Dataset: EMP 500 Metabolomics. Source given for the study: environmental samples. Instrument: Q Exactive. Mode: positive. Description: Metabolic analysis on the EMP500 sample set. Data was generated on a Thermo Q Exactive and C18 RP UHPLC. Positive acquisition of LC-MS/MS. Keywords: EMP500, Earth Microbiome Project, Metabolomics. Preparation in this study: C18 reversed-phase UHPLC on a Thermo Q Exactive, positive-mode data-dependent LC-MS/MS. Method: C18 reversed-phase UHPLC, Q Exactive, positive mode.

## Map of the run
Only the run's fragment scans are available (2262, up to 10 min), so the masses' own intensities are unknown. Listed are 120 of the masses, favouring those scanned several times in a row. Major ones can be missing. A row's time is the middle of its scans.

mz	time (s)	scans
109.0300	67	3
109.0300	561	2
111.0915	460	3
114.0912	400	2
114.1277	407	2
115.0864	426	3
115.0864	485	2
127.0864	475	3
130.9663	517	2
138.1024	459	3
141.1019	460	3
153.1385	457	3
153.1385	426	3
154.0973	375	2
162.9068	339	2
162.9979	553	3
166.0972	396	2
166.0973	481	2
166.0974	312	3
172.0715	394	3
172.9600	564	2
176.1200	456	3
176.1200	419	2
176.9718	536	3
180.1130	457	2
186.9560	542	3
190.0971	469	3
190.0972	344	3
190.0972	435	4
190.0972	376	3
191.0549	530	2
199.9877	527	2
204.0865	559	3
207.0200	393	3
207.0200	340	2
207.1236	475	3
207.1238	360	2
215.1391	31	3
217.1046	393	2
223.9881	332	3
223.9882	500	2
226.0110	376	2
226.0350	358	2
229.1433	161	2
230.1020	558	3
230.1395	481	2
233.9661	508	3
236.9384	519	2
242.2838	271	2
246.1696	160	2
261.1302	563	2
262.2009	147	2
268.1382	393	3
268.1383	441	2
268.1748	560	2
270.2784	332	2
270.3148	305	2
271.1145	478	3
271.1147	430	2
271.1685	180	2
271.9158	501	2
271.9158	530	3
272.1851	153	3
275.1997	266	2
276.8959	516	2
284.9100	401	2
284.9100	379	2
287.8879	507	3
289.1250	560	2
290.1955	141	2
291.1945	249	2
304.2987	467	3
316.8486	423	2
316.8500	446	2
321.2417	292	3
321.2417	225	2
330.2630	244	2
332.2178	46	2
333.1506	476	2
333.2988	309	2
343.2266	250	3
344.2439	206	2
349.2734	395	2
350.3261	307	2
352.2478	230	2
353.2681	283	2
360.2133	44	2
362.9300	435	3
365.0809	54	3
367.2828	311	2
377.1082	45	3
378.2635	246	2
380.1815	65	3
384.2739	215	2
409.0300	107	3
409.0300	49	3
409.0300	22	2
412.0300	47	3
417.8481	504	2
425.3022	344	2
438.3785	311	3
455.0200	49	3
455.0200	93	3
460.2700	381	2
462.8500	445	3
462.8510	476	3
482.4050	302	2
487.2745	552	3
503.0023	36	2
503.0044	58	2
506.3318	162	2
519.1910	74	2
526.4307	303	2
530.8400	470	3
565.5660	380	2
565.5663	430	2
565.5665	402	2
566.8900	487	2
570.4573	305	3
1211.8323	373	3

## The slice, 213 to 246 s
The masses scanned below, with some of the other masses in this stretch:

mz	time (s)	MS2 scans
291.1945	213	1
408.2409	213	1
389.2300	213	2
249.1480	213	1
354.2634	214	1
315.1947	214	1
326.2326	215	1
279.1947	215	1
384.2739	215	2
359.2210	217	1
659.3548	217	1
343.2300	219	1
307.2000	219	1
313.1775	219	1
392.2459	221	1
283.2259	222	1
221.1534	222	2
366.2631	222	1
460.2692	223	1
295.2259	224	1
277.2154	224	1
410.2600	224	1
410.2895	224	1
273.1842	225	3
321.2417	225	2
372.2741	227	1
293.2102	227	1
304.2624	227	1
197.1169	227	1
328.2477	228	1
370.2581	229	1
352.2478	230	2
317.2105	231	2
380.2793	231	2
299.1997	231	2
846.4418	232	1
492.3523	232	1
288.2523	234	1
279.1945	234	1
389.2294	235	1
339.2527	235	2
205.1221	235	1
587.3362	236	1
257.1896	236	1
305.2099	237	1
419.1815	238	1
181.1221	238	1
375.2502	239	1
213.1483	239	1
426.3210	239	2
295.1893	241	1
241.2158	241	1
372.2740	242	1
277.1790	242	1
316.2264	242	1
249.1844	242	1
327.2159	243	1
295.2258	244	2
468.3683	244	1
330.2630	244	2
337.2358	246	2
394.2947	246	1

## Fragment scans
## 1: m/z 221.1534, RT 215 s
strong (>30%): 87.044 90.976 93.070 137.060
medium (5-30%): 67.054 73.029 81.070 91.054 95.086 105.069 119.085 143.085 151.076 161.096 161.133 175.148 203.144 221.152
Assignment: Ion formula C14H21O2+; adduct and structure open.
Assigned peaks:
m/z 67.054 C5H7+ (loss of C9H14O2)
m/z 73.029 C3H5O2+ (loss of C11H16)
m/z 81.070 C6H9+ (loss of C8H12O2)
m/z 87.044 C4H7O2+ (loss of C10H14)
m/z 91.054 C7H7+ (loss of C7H14O2)
m/z 93.070 C7H9+ (loss of C7H12O2)
m/z 95.086 C7H11+ (loss of C7H10O2)
m/z 105.069 C8H9+ (loss of C6H12O2)
m/z 119.085 C9H11+ (loss of C5H10O2)
m/z 137.060 C8H9O2+ (loss of C6H12)
m/z 143.085 C11H11+
m/z 151.076 C9H11O2+ (loss of C5H10)
m/z 161.096 C11H13O+ (loss of C3H8O)
m/z 161.133 C12H17+ (loss of C2H4O2)
m/z 175.148 C13H19+ (loss of CH2O2)
m/z 203.144 C14H19O+ (loss of H2O)
m/z 221.152 C14H21O2+ (precursor)

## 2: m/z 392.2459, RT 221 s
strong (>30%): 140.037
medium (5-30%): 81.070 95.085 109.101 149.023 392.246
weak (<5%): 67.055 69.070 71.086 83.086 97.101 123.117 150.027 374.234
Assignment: Best ion formula, uncertain: C19H38NO5S+.
Assigned peaks:
m/z 81.070 C6H9+
m/z 95.085 C7H11+
m/z 109.101 C8H13+
m/z 140.037 C3H10NO3S+
m/z 149.023 C8H5O3+
m/z 392.246 C19H38NO5S+ (precursor)

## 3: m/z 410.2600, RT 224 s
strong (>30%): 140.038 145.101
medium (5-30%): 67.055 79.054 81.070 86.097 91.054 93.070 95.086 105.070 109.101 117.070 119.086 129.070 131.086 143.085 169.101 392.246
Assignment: Tentative formulas, best first: C25H33FN3O+ 0.56. Top candidate: [M+H]+ of C25H32FN3O. Assuming C25H33FN3O+: assigned product ions: 169.101 C13H13+, 143.085 C11H11+, 131.086 C10H11+, 129.070 C10H9+, 117.070 C9H9+, 109.101 C8H13+, 105.070 C8H9+, 95.086 C7H11+, 93.070 C7H9+, 91.054 C7H7+, 86.097 C5H12N+, 81.070 C6H9+, 67.055 C5H7+.

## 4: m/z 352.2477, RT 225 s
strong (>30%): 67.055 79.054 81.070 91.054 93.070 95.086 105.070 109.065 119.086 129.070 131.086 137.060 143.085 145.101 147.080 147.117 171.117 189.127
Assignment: C20H34NO4+; most likely C20H30O4 as [M+NH4]+. No structure assigned.
Assigned peaks:
m/z 67.055 C5H7+
m/z 79.054 C6H7+
m/z 81.070 C6H9+
m/z 91.054 C7H7+
m/z 93.070 C7H9+
m/z 95.086 C7H11+
m/z 105.070 C8H9+
m/z 109.065 C7H9O+
m/z 119.086 C9H11+
m/z 129.070 C10H9+
m/z 131.086 C10H11+
m/z 137.060 C8H9O2+
m/z 143.085 C11H11+
m/z 145.101 C11H13+
m/z 147.080 C10H11O+
m/z 147.117 C11H15+
m/z 171.117 C13H15+
m/z 189.127 C13H17O+ (loss of C7H17NO3)

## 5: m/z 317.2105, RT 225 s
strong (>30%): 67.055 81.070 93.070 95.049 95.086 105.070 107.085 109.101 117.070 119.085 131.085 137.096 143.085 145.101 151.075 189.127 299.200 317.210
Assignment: C20H29O3+; most likely C20H28O3 as [M+H]+. No structure assigned.
Chance of each structure for C20H28O3 [M+H]+:
hydroxyretinoate, CC(C=CC1=C(C)C(O)CCC1(C)C)=CC=CC(C)=CC(=O)O (0.18)
CC(C=CC1=C(C)C(=O)C(O)CC1(C)C)=CC=CC(C)=CCO (0.07)
CC(C=CC=C(C)C=CC(=O)C1(C)CC(O)CC1(C)C)=CC=O (0.05)
CC(C=CC=C(C)C=CC12OC1(C)CC(O)CC2(C)C)=CC=O (in silico) (0.03)
none of these (0.67)
Assigned peaks:
m/z 67.055 C5H7+
m/z 81.070 C6H9+
m/z 93.070 C7H9+
m/z 95.049 C6H7O+
m/z 95.086 C7H11+
m/z 105.070 C8H9+
m/z 107.085 C8H11+
m/z 109.101 C8H13+
m/z 117.070 C9H9+
m/z 119.085 C9H11+ (loss of C11H18O3)
m/z 131.085 C10H11+ (loss of C10H18O3)
m/z 137.096 C9H13O+ (loss of C11H16O2)
m/z 143.085 C11H11+ (loss of C9H18O3)
m/z 145.101 C11H13+ (loss of C9H16O3)
m/z 151.075 C9H11O2+ (loss of C11H18O)
m/z 189.127 C13H17O+ (loss of C7H12O2)
m/z 299.200 C20H27O2+ (loss of H2O)
m/z 317.210 C20H29O3+ (precursor)

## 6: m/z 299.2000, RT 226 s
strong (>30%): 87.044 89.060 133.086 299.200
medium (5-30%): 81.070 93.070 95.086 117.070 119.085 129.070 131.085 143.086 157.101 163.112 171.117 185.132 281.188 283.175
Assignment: Comes out with scan 5, and together they fit one molecule, C20H28O3, as [M+H]+ there and [M+H-H2O]+ here. That would make the ion C20H27O2+.
Assigned peaks:
m/z 81.070 C6H9+
m/z 87.044 C4H7O2+
m/z 93.070 C7H9+
m/z 95.086 C7H11+
m/z 117.070 C9H9+ (loss of C11H18O2)
m/z 119.085 C9H11+ (loss of C11H16O2)
m/z 129.070 C10H9+ (loss of C10H18O2)
m/z 131.085 C10H11+ (loss of C10H16O2)
m/z 143.086 C11H11+ (loss of C9H16O2)
m/z 157.101 C12H13+ (loss of C8H14O2)
m/z 163.112 C11H15O+ (loss of C9H12O)
m/z 171.117 C13H15+ (loss of C7H12O2)
m/z 185.132 C14H17+ (loss of C6H10O2)
m/z 299.200 C20H27O2+ (precursor)

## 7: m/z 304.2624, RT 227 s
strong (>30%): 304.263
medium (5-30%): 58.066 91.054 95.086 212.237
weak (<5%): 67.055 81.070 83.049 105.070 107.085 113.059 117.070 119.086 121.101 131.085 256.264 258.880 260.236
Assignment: Ion formula C20H34NO+; adduct and structure open.
Assigned peaks:
m/z 58.066 C3H8N+
m/z 67.055 C5H7+
m/z 81.070 C6H9+
m/z 83.049 C5H7O+
m/z 91.054 C7H7+
m/z 95.086 C7H11+
m/z 105.070 C8H9+ (loss of C12H25NO)
m/z 107.085 C8H11+ (loss of C12H23NO)
m/z 117.070 C9H9+ (loss of C11H25NO)
m/z 119.086 C9H11+ (loss of C11H23NO)
m/z 121.101 C9H13+ (loss of C11H21NO)
m/z 131.085 C10H11+ (loss of C10H23NO)
m/z 212.237 C14H30N+ (loss of C6H4O)
m/z 260.236 C18H30N+ (loss of C2H4O)
m/z 304.263 C20H34NO+ (precursor)

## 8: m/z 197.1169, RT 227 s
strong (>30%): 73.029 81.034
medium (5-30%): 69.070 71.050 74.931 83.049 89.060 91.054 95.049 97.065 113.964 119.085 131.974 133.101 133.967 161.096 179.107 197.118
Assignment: Ion formula C11H17O3+; adduct and structure open.
Assigned peaks:
m/z 69.070 C5H9+ (loss of C6H8O3)
m/z 71.050 C4H7O+ (loss of C7H10O2)
m/z 73.029 C3H5O2+ (loss of C8H12O)
m/z 81.034 C5H5O+ (loss of C6H12O2)
m/z 83.049 C5H7O+ (loss of C6H10O2)
m/z 91.054 C7H7+ (loss of C4H10O3)
m/z 95.049 C6H7O+ (loss of C5H10O2)
m/z 97.065 C6H9O+ (loss of C5H8O2)
m/z 119.085 C9H11+ (loss of C2H6O3)
m/z 133.101 C10H13+ (loss of CH2O2 + H2O)
m/z 161.096 C11H13O+ (loss of 2 H2O)
m/z 179.107 C11H15O2+ (loss of H2O)
m/z 197.118 C11H17O3+ (precursor)

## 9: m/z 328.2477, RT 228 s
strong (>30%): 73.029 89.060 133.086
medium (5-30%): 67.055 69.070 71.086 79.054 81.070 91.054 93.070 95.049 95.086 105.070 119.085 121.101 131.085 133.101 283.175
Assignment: C18H34NO4+; most likely C18H30O4 as [M+NH4]+. No structure assigned.
Assigned peaks:
m/z 67.055 C5H7+
m/z 69.070 C5H9+
m/z 71.086 C5H11+
m/z 73.029 C3H5O2+
m/z 79.054 C6H7+
m/z 81.070 C6H9+
m/z 91.054 C7H7+
m/z 93.070 C7H9+
m/z 95.049 C6H7O+
m/z 95.086 C7H11+
m/z 105.070 C8H9+
m/z 119.085 C9H11+
m/z 121.101 C9H13+
m/z 131.085 C10H11+
m/z 133.101 C10H13+

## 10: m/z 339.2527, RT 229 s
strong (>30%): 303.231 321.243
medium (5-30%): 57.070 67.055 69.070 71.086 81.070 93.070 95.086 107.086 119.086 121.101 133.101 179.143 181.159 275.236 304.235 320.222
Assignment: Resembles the [M+H-H2O]+ spectrum of FA 18:2;O3 (m/z 311.2217); the precursor differs by +C2H4. Ion formula C20H35O4+. The formula is firmer than the structure.
Assigned peaks:
m/z 67.055 C5H7+
m/z 69.070 C5H9+
m/z 81.070 C6H9+
m/z 93.070 C7H9+
m/z 95.086 C7H11+
m/z 107.086 C8H11+
m/z 119.086 C9H11+
m/z 121.101 C9H13+
m/z 133.101 C10H13+
m/z 179.143 C12H19O+ (loss of C8H16O3)
m/z 303.231 C20H31O2+ (loss of 2 H2O)
m/z 321.243 C20H33O3+ (loss of H2O)

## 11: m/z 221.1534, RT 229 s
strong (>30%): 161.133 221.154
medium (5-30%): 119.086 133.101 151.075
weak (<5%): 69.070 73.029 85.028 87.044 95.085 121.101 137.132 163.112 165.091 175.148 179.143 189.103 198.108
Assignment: Ion formula C14H21O2+; adduct and structure open.
Assigned peaks:
m/z 69.070 C5H9+ (loss of C9H12O2)
m/z 73.029 C3H5O2+ (loss of C11H16)
m/z 85.028 C4H5O2+ (loss of C10H16)
m/z 87.044 C4H7O2+ (loss of C10H14)
m/z 95.085 C7H11+ (loss of C7H10O2)
m/z 119.086 C9H11+ (loss of C5H10O2)
m/z 121.101 C9H13+ (loss of C5H8O2)
m/z 133.101 C10H13+ (loss of C4H8O2)
m/z 137.132 C10H17+ (loss of C4H4O2)
m/z 151.075 C9H11O2+ (loss of C5H10)
m/z 161.133 C12H17+ (loss of C2H4O2)
m/z 163.112 C11H15O+ (loss of C3H6O)
m/z 165.091 C10H13O2+ (loss of C4H8)
m/z 175.148 C13H19+ (loss of CH2O2)
m/z 179.143 C12H19O+ (loss of C2H2O)
m/z 221.154 C14H21O2+ (precursor)

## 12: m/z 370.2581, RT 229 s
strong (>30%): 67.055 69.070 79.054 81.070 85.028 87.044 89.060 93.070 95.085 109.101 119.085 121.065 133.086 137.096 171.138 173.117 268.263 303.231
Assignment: Ion formula C20H36NO5+; adduct and structure open.
Assigned peaks:
m/z 67.055 C5H7+
m/z 69.070 C5H9+
m/z 79.054 C6H7+
m/z 81.070 C6H9+
m/z 85.028 C4H5O2+
m/z 87.044 C4H7O2+
m/z 93.070 C7H9+
m/z 95.085 C7H11+
m/z 109.101 C8H13+
m/z 119.085 C9H11+
m/z 121.065 C8H9O+
m/z 137.096 C9H13O+
m/z 171.138 C10H19O2+ (loss of C10H17NO3)
m/z 173.117 C9H17O3+ (loss of C11H19NO2)
m/z 268.263 C17H34NO+ (loss of C3H2O4)

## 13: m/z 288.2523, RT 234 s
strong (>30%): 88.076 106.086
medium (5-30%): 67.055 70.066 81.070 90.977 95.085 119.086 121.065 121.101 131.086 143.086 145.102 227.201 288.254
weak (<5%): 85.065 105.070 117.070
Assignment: Tentative: Lauryl diethanolamide (C16H33NO3, [M+H]+), CCCCCCCCCCCC(=O)N(CCO)CCO, or a close isomer. The spectrum does not place double bonds or branches.
Assigned peaks:
m/z 67.055 C5H7+
m/z 70.066 C4H8N+
m/z 81.070 C6H9+
m/z 88.076 C4H10NO+
m/z 95.085 C7H11+
m/z 106.086 C4H12NO2+ (loss of C12H22O)
m/z 227.201 C14H27O2+ (loss of C2H7NO)
m/z 288.254 C16H34NO3+ (precursor)

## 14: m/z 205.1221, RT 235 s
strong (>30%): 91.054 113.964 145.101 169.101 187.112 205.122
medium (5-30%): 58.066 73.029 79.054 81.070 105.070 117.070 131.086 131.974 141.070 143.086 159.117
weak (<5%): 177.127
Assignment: Ion formula C13H17O2+; adduct and structure open.
Assigned peaks:
m/z 73.029 C3H5O2+ (loss of C10H12)
m/z 79.054 C6H7+ (loss of C7H10O2)
m/z 81.070 C6H9+ (loss of C7H8O2)
m/z 91.054 C7H7+ (loss of C6H10O2)
m/z 105.070 C8H9+ (loss of C5H8O2)
m/z 117.070 C9H9+ (loss of C4H8O2)
m/z 131.086 C10H11+ (loss of C3H6O2)
m/z 141.070 C11H9+
m/z 143.086 C11H11+ (loss of C2H6O2)
m/z 145.101 C11H13+ (loss of C2H4O2)
m/z 159.117 C12H15+ (loss of CH2O2)
m/z 169.101 C13H13+ (loss of 2 H2O)
m/z 177.127 C12H17O+ (loss of CO)
m/z 187.112 C13H15O+ (loss of H2O)
m/z 205.122 C13H17O2+ (precursor)

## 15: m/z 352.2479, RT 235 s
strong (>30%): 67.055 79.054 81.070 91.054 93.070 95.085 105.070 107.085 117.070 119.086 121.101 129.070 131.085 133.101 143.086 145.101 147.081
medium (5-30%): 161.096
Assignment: C20H34NO4+; most likely C20H30O4 as [M+NH4]+. No structure assigned.
Assigned peaks:
m/z 67.055 C5H7+
m/z 79.054 C6H7+
m/z 81.070 C6H9+
m/z 91.054 C7H7+
m/z 93.070 C7H9+
m/z 95.085 C7H11+
m/z 105.070 C8H9+
m/z 107.085 C8H11+
m/z 117.070 C9H9+
m/z 119.086 C9H11+
m/z 121.101 C9H13+
m/z 129.070 C10H9+
m/z 131.085 C10H11+
m/z 133.101 C10H13+
m/z 143.086 C11H11+
m/z 145.101 C11H13+
m/z 147.081 C10H11O+
m/z 161.096 C11H13O+ (loss of C9H21NO3)

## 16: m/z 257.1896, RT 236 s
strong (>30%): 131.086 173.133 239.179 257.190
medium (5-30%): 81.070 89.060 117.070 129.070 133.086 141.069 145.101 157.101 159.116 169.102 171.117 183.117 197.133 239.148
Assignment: Ion formula C18H25O+; adduct and structure open.
Assigned peaks:
m/z 81.070 C6H9+ (loss of C12H16O)
m/z 117.070 C9H9+ (loss of C9H16O)
m/z 129.070 C10H9+ (loss of C8H16O)
m/z 131.086 C10H11+ (loss of C8H14O)
m/z 141.069 C11H9+ (loss of C7H16O)
m/z 145.101 C11H13+ (loss of C7H12O)
m/z 157.101 C12H13+ (loss of C6H12O)
m/z 159.116 C12H15+ (loss of C6H10O)
m/z 169.102 C13H13+ (loss of C5H12O)
m/z 171.117 C13H15+ (loss of C5H10O)
m/z 173.133 C13H17+ (loss of C5H8O)
m/z 183.117 C14H15+ (loss of C4H10O)
m/z 197.133 C15H17+ (loss of C3H8O)
m/z 239.179 C18H23+ (loss of H2O)
m/z 257.190 C18H25O+ (precursor)

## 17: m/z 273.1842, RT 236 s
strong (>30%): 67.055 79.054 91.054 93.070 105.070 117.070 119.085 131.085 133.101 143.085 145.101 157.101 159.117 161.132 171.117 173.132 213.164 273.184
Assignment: Ion formula C18H25O2+; adduct and structure open.
Assigned peaks:
m/z 67.055 C5H7+
m/z 79.054 C6H7+ (loss of C12H18O2)
m/z 91.054 C7H7+ (loss of C11H18O2)
m/z 93.070 C7H9+ (loss of C11H16O2)
m/z 105.070 C8H9+ (loss of C10H16O2)
m/z 117.070 C9H9+ (loss of C9H16O2)
m/z 119.085 C9H11+ (loss of C9H14O2)
m/z 131.085 C10H11+ (loss of C8H14O2)
m/z 133.101 C10H13+ (loss of C8H12O2)
m/z 143.085 C11H11+ (loss of C7H14O2)
m/z 145.101 C11H13+ (loss of C7H12O2)
m/z 157.101 C12H13+ (loss of C6H12O2)
m/z 159.117 C12H15+ (loss of C6H10O2)
m/z 161.132 C12H17+ (loss of C6H8O2)
m/z 171.117 C13H15+ (loss of C5H10O2)
m/z 173.132 C13H17+ (loss of C5H8O2)
m/z 213.164 C16H21+ (loss of C2H4O2)
m/z 273.184 C18H25O2+ (precursor)

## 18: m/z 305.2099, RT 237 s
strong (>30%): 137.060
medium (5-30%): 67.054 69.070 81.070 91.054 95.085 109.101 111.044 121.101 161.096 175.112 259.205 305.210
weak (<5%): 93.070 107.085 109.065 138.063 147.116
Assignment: Ion formula C19H29O3+; adduct and structure open.
Assigned peaks:
m/z 67.054 C5H7+
m/z 69.070 C5H9+
m/z 81.070 C6H9+
m/z 91.054 C7H7+
m/z 93.070 C7H9+
m/z 95.085 C7H11+
m/z 107.085 C8H11+ (loss of C11H18O3)
m/z 109.065 C7H9O+ (loss of C12H20O2)
m/z 109.101 C8H13+ (loss of C11H16O3)
m/z 111.044 C6H7O2+ (loss of C13H22O)
m/z 121.101 C9H13+ (loss of C10H16O3)
m/z 137.060 C8H9O2+ (loss of C11H20O)
m/z 147.116 C11H15+ (loss of C8H14O3)
m/z 161.096 C11H13O+ (loss of C8H16O2)
m/z 175.112 C12H15O+ (loss of C7H14O2)
m/z 259.205 C18H27O+ (loss of CH2O2)
m/z 305.210 C19H29O3+ (precursor)

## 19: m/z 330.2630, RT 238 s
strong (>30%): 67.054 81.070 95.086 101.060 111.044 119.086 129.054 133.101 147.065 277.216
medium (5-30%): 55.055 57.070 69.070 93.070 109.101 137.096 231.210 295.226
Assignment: C18H36NO4+; most likely C18H32O4 as [M+NH4]+. No structure assigned.
Assigned peaks:
m/z 55.055 C4H7+
m/z 57.070 C4H9+
m/z 67.054 C5H7+
m/z 69.070 C5H9+
m/z 81.070 C6H9+
m/z 93.070 C7H9+
m/z 95.086 C7H11+
m/z 101.060 C5H9O2+
m/z 109.101 C8H13+
m/z 111.044 C6H7O2+
m/z 119.086 C9H11+
m/z 129.054 C6H9O3+
m/z 133.101 C10H13+
m/z 137.096 C9H13O+
m/z 147.065 C6H11O4+ (loss of C12H25N)
m/z 231.210 C17H27+
m/z 277.216 C18H29O2+ (loss of 2 H2O + NH3)
m/z 295.226 C18H31O3+ (loss of H2O + NH3)

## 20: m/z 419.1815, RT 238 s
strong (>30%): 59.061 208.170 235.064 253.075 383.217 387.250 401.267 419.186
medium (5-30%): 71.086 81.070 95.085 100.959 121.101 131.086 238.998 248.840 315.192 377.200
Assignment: By mass alone: 131.086 C10H11+, 121.101 C9H13+, 95.085 C7H11+, 81.070 C6H9+, 71.086 C5H11+, 59.061 C2H7N2+.

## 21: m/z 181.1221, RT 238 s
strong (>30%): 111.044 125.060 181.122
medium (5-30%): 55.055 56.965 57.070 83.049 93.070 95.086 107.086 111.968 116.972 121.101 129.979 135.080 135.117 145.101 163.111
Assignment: Ion formula C11H17O2+; adduct and structure open.
Assigned peaks:
m/z 55.055 C4H7+ (loss of C7H10O2)
m/z 57.070 C4H9+ (loss of C7H8O2)
m/z 83.049 C5H7O+ (loss of C6H10O)
m/z 93.070 C7H9+ (loss of C4H8O2)
m/z 95.086 C7H11+ (loss of C4H6O2)
m/z 107.086 C8H11+ (loss of C3H6O2)
m/z 111.044 C6H7O2+ (loss of C5H10)
m/z 121.101 C9H13+ (loss of C2H4O2)
m/z 125.060 C7H9O2+ (loss of C4H8)
m/z 135.080 C9H11O+ (loss of C2H6O)
m/z 135.117 C10H15+ (loss of CH2O2)
m/z 145.101 C11H13+ (loss of 2 H2O)
m/z 163.111 C11H15O+ (loss of H2O)
m/z 181.122 C11H17O2+ (precursor)

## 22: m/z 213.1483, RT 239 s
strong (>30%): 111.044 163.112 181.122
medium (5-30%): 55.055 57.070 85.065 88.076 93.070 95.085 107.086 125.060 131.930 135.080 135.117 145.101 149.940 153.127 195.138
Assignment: Ion formula C12H21O3+; adduct and structure open.
Assigned peaks:
m/z 55.055 C4H7+ (loss of C8H14O3)
m/z 57.070 C4H9+ (loss of C8H12O3)
m/z 85.065 C5H9O+ (loss of C7H12O2)
m/z 93.070 C7H9+ (loss of C5H12O3)
m/z 95.085 C7H11+ (loss of C5H10O3)
m/z 107.086 C8H11+ (loss of C4H10O3)
m/z 111.044 C6H7O2+ (loss of C6H14O)
m/z 125.060 C7H9O2+ (loss of C5H12O)
m/z 135.080 C9H11O+
m/z 135.117 C10H15+ (loss of C2H6O3)
m/z 145.101 C11H13+
m/z 153.127 C10H17O+ (loss of C2H4O2)
m/z 163.112 C11H15O+
m/z 181.122 C11H17O2+ (loss of CH4O)
m/z 195.138 C12H19O2+ (loss of H2O)

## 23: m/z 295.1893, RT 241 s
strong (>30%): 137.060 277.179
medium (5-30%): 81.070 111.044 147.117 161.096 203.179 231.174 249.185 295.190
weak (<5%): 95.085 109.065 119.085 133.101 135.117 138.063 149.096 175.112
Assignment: Ion formula C17H27O4+; adduct and structure open.
Assigned peaks:
m/z 81.070 C6H9+
m/z 95.085 C7H11+
m/z 111.044 C6H7O2+ (loss of C11H20O2)
m/z 119.085 C9H11+ (loss of C8H16O4)
m/z 135.117 C10H15+ (loss of C7H12O4)
m/z 137.060 C8H9O2+ (loss of C9H18O2)
m/z 147.117 C11H15+ (loss of C6H12O4)
m/z 161.096 C11H13O+ (loss of C6H14O3)
m/z 175.112 C12H15O+ (loss of C5H12O3)
m/z 203.179 C15H23+ (loss of C2H4O4)
m/z 231.174 C16H23O+ (loss of CH2O2 + H2O)
m/z 249.185 C16H25O2+ (loss of CH2O2)
m/z 277.179 C17H25O3+ (loss of H2O)
m/z 295.190 C17H27O4+ (precursor)

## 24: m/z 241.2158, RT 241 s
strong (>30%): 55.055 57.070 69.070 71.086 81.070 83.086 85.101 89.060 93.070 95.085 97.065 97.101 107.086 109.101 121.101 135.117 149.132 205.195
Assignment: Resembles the [M+H-H2O]+ spectrum of 16-hydroxypalmitic acid (O=C(O)CCCCCCCCCCCCCCCO, m/z 255.2319); the precursor differs by -CH2. That gives C15H29O2+.
Assigned peaks:
m/z 55.055 C4H7+ (loss of C11H22O2)
m/z 57.070 C4H9+ (loss of C11H20O2)
m/z 69.070 C5H9+ (loss of C10H20O2)
m/z 71.086 C5H11+ (loss of C10H18O2)
m/z 81.070 C6H9+ (loss of C9H20O2)
m/z 83.086 C6H11+ (loss of C9H18O2)
m/z 85.101 C6H13+ (loss of C9H16O2)
m/z 93.070 C7H9+
m/z 95.085 C7H11+ (loss of C8H18O2)
m/z 97.065 C6H9O+ (loss of C9H20O)
m/z 97.101 C7H13+ (loss of C8H16O2)
m/z 107.086 C8H11+
m/z 109.101 C8H13+ (loss of C7H16O2)
m/z 121.101 C9H13+
m/z 205.195 C15H25+ (loss of 2 H2O)

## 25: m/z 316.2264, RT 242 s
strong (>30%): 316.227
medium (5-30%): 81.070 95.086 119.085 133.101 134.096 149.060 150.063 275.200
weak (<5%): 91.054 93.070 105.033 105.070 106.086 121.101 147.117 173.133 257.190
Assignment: Ion formula C20H30NO2+; adduct and structure open.
Assigned peaks:
m/z 81.070 C6H9+
m/z 91.054 C7H7+
m/z 93.070 C7H9+
m/z 95.086 C7H11+
m/z 105.033 C7H5O+
m/z 105.070 C8H9+
m/z 106.086 C4H12NO2+
m/z 119.085 C9H11+ (loss of C11H19NO2)
m/z 121.101 C9H13+ (loss of C11H17NO2)
m/z 133.101 C10H13+ (loss of C10H17NO2)
m/z 134.096 C9H12N+ (loss of C11H18O2)
m/z 147.117 C11H15+ (loss of C9H15NO2)
m/z 149.060 C9H9O2+ (loss of C11H21N)
m/z 173.133 C13H17+ (loss of C7H13NO2)
m/z 257.190 C18H25O+ (loss of C2H5NO)
m/z 275.200 C18H27O2+ (loss of C2H3N)
m/z 316.227 C20H30NO2+ (precursor)

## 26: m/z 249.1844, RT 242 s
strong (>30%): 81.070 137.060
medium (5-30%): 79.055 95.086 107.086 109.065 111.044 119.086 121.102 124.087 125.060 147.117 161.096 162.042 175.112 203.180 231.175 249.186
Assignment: Ion formula C16H25O2+; adduct and structure open.
Assigned peaks:
m/z 79.055 C6H7+ (loss of C10H18O2)
m/z 81.070 C6H9+ (loss of C10H16O2)
m/z 95.086 C7H11+ (loss of C9H14O2)
m/z 107.086 C8H11+ (loss of C8H14O2)
m/z 109.065 C7H9O+ (loss of C9H16O)
m/z 111.044 C6H7O2+ (loss of C10H18)
m/z 119.086 C9H11+ (loss of C7H14O2)
m/z 121.102 C9H13+ (loss of C7H12O2)
m/z 125.060 C7H9O2+ (loss of C9H16)
m/z 137.060 C8H9O2+ (loss of C8H16)
m/z 147.117 C11H15+ (loss of C5H10O2)
m/z 161.096 C11H13O+ (loss of C5H12O)
m/z 175.112 C12H15O+ (loss of C4H10O)
m/z 231.175 C16H23O+ (loss of H2O)
m/z 249.186 C16H25O2+ (precursor)

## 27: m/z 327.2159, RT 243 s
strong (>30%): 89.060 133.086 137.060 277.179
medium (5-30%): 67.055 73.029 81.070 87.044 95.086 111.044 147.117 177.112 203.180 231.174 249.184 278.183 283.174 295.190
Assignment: C18H31O5+; most likely C18H30O5 as [M+H]+. No structure assigned.
Chance of each structure for C18H30O5 [M+H]+:
11-(2-methoxy-3,4-dimethyl-5-oxofuran-2-yl)undecanoic acid, COC1(CCCCCCCCCCC(=O)O)OC(=O)C(C)=C1C (0.08)
COC(=O)CCCCCCCCCCC1(O)OC(=O)C(C)=C1C (0.03)
none of these (0.89)
Assigned peaks:
m/z 67.055 C5H7+
m/z 73.029 C3H5O2+
m/z 81.070 C6H9+
m/z 87.044 C4H7O2+
m/z 95.086 C7H11+
m/z 111.044 C6H7O2+
m/z 137.060 C8H9O2+ (loss of C10H22O3)
m/z 147.117 C11H15+ (loss of C7H16O5)
m/z 203.180 C15H23+ (loss of C3H8O5)
m/z 231.174 C16H23O+
m/z 249.184 C16H25O2+ (loss of C2H6O3)
m/z 277.179 C17H25O3+
m/z 295.190 C17H27O4+ (loss of CH4O)

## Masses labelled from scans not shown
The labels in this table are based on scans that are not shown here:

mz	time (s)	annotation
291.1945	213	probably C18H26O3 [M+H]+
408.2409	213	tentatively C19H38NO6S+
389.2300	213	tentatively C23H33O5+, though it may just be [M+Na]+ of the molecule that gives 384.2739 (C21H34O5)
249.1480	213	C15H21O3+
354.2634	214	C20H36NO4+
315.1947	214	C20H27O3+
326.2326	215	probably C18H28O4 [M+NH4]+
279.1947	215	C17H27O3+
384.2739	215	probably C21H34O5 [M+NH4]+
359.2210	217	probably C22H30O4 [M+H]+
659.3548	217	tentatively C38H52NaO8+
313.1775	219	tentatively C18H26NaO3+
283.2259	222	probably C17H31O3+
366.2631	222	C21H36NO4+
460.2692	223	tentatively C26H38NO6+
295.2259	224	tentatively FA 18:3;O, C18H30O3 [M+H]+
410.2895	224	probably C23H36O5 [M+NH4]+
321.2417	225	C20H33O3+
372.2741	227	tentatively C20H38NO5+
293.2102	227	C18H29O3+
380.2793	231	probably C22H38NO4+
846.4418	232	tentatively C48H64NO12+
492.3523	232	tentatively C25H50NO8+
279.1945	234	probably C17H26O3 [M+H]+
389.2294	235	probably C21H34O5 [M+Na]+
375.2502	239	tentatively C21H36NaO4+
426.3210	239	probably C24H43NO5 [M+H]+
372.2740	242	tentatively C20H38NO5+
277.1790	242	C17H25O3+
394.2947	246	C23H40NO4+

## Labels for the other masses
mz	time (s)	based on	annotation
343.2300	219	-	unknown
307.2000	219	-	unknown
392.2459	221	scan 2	tentatively C19H38NO5S+
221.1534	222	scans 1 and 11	C14H21O2+
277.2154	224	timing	probably [M+H-H2O]+ of the molecule that gives 295.2259 (tentatively FA 18:3;O)
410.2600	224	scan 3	unknown
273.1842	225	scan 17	C18H25O2+
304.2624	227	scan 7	C20H34NO+
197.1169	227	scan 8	C11H17O3+
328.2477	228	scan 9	probably C18H30O4 [M+NH4]+
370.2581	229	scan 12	C20H36NO5+
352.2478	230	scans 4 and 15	probably C20H30O4 [M+NH4]+
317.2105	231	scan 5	probably C20H28O3 [M+H]+
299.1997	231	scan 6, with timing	probably [M+H-H2O]+ of the molecule that gives 317.2105 (C20H28O3)
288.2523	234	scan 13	tentatively Lauryl diethanolamide or an isomer, C16H33NO3 [M+H]+, usually a lab contaminant
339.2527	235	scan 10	C20H35O4+
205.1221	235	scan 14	C13H17O2+
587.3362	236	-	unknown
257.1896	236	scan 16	C18H25O+
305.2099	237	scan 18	C19H29O3+
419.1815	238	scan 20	unknown
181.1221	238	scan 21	C11H17O2+
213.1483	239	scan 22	C12H21O3+
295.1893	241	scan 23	C17H27O4+
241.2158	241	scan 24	C15H29O2+
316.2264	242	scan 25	C20H30NO2+
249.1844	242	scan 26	C16H25O2+
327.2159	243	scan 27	probably C18H30O5 [M+H]+
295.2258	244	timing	probably [M+H-H2O]+ of the molecule that gives 330.2630 (C18H32O4)
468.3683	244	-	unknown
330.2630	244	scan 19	probably C18H32O4 [M+NH4]+
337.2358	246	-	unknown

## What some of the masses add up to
- At 224 s, 2 masses probably come from one molecule, tentatively FA 18:3;O (C18H30O3): 295.2259 [M+H]+ and 277.2154 [M+H-H2O]+.
- At 231 s, 2 masses probably come from one molecule, C20H28O3: 317.2105 [M+H]+ and 299.1997 [M+H-H2O]+.
- At 244 s, 2 masses probably come from one molecule, C18H32O4: 330.2630 [M+NH4]+ and 295.2258 [M+H-H2O]+.